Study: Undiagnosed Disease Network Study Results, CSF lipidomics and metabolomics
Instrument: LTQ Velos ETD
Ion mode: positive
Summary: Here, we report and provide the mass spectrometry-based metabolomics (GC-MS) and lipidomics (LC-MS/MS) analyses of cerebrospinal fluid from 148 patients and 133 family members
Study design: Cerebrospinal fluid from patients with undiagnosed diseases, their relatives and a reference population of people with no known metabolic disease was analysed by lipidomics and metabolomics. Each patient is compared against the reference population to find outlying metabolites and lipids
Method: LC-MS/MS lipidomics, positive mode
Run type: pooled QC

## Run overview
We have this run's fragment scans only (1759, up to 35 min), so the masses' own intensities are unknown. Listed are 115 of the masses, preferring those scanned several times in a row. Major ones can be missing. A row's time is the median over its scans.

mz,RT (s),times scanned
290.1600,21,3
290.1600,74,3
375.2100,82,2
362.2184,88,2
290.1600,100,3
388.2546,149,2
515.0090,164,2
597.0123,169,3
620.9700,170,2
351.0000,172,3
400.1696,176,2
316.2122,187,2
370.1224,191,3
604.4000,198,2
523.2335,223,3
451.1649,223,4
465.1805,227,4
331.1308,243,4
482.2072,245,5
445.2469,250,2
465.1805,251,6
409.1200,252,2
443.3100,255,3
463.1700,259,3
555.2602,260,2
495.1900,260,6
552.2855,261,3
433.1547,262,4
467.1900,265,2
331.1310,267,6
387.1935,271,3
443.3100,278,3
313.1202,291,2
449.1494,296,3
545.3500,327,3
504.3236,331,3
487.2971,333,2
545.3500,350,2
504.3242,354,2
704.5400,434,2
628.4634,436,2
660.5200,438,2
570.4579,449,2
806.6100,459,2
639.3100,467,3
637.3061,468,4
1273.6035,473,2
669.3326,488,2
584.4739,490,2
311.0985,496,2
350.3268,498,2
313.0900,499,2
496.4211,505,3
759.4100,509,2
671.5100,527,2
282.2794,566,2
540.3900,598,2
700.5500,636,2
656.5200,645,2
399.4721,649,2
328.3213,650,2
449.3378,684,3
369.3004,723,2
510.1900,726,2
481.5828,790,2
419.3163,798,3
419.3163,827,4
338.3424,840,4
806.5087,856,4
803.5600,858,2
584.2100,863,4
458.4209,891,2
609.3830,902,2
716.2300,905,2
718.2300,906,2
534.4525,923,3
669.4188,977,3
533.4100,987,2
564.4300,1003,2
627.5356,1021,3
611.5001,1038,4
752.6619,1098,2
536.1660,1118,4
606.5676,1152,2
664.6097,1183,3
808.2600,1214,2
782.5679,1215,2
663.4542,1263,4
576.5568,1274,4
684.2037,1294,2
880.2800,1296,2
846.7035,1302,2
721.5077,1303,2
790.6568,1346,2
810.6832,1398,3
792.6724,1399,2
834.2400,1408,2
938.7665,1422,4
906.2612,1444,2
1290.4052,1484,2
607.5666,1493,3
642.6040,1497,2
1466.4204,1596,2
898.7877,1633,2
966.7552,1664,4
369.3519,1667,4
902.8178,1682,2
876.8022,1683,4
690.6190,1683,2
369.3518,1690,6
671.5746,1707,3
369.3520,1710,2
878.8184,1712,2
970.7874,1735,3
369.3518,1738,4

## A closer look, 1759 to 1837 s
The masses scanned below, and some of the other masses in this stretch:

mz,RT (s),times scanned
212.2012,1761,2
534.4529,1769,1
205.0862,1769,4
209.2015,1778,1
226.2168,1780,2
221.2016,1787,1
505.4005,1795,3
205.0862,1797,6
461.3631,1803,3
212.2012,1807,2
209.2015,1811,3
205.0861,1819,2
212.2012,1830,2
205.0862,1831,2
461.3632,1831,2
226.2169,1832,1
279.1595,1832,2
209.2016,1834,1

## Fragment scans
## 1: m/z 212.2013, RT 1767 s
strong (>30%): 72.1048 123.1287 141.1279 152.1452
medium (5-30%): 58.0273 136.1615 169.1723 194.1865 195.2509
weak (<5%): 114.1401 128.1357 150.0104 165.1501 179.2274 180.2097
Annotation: Ion formula probably C13H26NO+.

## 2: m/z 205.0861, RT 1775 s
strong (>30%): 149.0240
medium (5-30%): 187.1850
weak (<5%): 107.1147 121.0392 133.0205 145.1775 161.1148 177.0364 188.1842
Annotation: Composition C12H13O3+; not identified further. (p = 0.94).
Ranked candidates for C12H14O4 [M+H-H2O]+:
  Diethyl phthalate, CCOC(=O)c1ccccc1C(=O)OCC (0.07)
  Monobutyl phthalate, CCCCOC(=O)c1ccccc1C(=O)O (0.03)
  something else (0.90)
Peaks:
  149.0240 C8H5O3+ loss of C4H8

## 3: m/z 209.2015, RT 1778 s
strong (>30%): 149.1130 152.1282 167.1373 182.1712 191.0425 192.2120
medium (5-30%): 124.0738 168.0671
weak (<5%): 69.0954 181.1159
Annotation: Ion formula probably C13H25N2+. This scan alone may not settle the call.

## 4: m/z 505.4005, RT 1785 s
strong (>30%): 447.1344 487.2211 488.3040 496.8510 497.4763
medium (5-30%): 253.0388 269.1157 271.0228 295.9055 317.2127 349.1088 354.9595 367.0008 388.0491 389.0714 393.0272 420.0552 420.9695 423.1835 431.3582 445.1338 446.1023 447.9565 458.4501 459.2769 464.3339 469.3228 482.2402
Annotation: Ion formula probably C30H53N2O4+. This scan alone may not settle the call. Much of the strong signal is not assigned to this ion.

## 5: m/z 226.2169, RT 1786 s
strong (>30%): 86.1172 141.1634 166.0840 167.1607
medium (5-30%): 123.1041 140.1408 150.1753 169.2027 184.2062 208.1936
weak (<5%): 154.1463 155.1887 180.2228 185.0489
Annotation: Ion formula probably C14H28NO+. This scan alone may not settle the call.

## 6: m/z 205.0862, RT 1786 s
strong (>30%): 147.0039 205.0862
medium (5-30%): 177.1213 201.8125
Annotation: Ion formula probably C12H13O3+.

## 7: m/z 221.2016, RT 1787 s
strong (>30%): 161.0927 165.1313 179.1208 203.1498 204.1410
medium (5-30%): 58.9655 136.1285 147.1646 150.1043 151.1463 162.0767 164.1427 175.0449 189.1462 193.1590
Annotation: Not annotated.

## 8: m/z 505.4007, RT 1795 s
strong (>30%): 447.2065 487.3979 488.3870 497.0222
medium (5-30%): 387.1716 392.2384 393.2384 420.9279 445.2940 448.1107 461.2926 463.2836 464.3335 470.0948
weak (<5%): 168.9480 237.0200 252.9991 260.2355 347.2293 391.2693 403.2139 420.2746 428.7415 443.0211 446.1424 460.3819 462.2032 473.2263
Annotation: Ion formula probably C30H53N2O4+. This scan alone may not settle the call. Much of the strong signal is not assigned to this ion.

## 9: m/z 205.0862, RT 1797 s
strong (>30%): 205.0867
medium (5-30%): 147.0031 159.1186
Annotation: Ion formula probably C12H13O3+. This scan alone may not settle the call.

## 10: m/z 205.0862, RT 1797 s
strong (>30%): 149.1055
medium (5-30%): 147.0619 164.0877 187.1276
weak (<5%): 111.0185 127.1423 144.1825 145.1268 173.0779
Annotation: Ion formula probably C12H13O3+. This scan alone may not settle the call. Much of the strong signal is not assigned to this ion.

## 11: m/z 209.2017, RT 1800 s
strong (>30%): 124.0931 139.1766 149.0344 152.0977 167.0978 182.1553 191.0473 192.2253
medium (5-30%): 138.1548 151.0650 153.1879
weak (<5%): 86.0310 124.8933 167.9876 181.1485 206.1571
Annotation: Composition C13H25N2+; not identified further. This scan alone may not settle the call.

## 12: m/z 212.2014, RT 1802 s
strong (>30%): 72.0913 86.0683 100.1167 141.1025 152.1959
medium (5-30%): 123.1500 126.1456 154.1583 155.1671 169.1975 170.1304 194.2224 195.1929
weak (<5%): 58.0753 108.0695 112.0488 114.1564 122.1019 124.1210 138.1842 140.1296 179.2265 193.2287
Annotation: Ion formula probably C13H26NO+. This scan alone may not settle the call. Much of the strong signal is not assigned to this ion.

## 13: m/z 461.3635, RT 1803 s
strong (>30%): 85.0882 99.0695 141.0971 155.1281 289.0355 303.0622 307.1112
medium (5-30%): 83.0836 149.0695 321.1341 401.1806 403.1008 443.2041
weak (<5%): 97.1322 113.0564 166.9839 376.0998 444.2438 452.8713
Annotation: Ion formula probably C29H49O4+. This ion alone may not settle the call. Much of the strong signal is not assigned to this ion.

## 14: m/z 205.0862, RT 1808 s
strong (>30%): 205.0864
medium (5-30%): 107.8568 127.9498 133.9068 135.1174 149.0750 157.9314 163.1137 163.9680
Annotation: Ion formula probably C12H13O3+. This scan alone may not settle the call.

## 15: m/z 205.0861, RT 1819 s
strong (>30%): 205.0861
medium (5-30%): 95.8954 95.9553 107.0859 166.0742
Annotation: Ion formula probably C12H13O3+.

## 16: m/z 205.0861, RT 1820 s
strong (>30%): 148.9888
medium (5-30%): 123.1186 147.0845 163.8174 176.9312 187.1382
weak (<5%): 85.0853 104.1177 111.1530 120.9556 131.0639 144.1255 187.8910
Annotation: Ion formula probably C12H13O3+. This scan alone may not settle the call. Much of the strong signal is not assigned to this ion.

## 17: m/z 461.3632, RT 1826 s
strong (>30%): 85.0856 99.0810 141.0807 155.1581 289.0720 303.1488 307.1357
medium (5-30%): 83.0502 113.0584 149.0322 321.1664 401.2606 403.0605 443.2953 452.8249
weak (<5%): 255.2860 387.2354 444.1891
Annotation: Ion formula probably C29H49O4+. This ion alone may not settle the call. Much of the strong signal is not assigned to this ion.

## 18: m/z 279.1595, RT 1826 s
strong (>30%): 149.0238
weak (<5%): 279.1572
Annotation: [M+H]+ of C16H22O4; a weak lead is Dibutyl phthalate, CCCCOC(=O)c1ccccc1C(=O)OCCCC or something close to it. This scan alone may not settle the call. (p = 0.65).
Ranked candidates for C16H22O4 [M+H]+:
  Dibutyl phthalate, CCCCOC(=O)c1ccccc1C(=O)OCCCC (0.47)
  Octyl hydrogen phthalate, CCCCCCCCOC(=O)c1ccccc1C(=O)O (0.05)
  Diisobutyl phthalate, CC(C)COC(=O)c1ccccc1C(=O)OCC(C)C (0.05)
  something else (0.43)
Peaks:
  149.0238 C8H5O3+
  279.1572 precursor

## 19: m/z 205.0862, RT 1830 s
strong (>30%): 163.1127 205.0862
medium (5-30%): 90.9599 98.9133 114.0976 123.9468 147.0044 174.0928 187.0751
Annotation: Ion formula probably C12H13O3+.

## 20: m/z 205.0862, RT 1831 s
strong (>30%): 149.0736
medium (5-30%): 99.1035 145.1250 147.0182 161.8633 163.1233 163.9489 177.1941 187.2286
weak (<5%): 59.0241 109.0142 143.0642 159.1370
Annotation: Ion formula probably C12H13O3+. This scan alone may not settle the call. Much of the strong signal is not assigned to this ion.

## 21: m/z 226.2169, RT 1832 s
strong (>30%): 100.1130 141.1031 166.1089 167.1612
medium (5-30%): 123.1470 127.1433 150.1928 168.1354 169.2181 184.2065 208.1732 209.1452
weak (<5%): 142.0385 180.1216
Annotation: Ion formula probably C14H28NO+. This scan alone may not settle the call.

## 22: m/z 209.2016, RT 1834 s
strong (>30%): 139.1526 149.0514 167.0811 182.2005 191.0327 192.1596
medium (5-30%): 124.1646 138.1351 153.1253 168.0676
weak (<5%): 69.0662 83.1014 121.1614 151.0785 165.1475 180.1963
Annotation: Likely siloxane background ion. This scan alone may not settle the call. (p = 0.93)

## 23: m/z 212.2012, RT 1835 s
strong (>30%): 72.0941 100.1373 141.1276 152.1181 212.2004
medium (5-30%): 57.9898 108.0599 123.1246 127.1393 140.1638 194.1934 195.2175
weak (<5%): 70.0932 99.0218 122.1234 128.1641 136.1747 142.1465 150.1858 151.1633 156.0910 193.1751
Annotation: Ion formula probably C13H26NO+.

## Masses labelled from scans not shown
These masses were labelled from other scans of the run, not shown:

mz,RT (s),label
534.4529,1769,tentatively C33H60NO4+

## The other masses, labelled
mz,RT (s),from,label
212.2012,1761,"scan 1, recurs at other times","tentatively C13H26NO+ (perhaps background, or a peak's tail)"
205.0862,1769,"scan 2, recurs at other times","C12H13O3+ (perhaps background, or a peak's tail)"
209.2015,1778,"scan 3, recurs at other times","tentatively C13H25N2+ (perhaps background, or a peak's tail)"
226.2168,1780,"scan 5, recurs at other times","tentatively C14H28NO+ (perhaps background, or a peak's tail)"
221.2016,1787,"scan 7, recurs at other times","unlabelled (perhaps background, or a peak's tail)"
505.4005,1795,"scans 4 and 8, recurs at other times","tentatively C30H53N2O4+ (the spectrum may be mixed) (perhaps background, or a peak's tail)"
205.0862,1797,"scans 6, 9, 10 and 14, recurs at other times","tentatively C12H13O3+ (perhaps background, or a peak's tail)"
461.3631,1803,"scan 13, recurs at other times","tentatively C29H49O4+ (the spectrum may be mixed) (perhaps background, or a peak's tail)"
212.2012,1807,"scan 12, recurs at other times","tentatively C13H26NO+ (the spectrum may be mixed) (perhaps background, or a peak's tail)"
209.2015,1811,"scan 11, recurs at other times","probably C13H25N2+ (perhaps background, or a peak's tail)"
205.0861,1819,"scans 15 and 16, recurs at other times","tentatively C12H13O3+ (perhaps background, or a peak's tail)"
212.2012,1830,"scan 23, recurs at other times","tentatively C13H26NO+ (perhaps background, or a peak's tail)"
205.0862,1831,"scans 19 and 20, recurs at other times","tentatively C12H13O3+ (perhaps background, or a peak's tail)"
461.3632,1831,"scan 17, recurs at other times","tentatively C29H49O4+ (the spectrum may be mixed) (perhaps background, or a peak's tail)"
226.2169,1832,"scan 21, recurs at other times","tentatively C14H28NO+ (perhaps background, or a peak's tail)"
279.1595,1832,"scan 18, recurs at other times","tentatively Dibutyl phthalate or an isomer, C16H22O4 [M+H]+, usually a lab contaminant (perhaps background, or a peak's tail)"
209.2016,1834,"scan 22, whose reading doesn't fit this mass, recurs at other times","unlabelled (perhaps background, or a peak's tail)"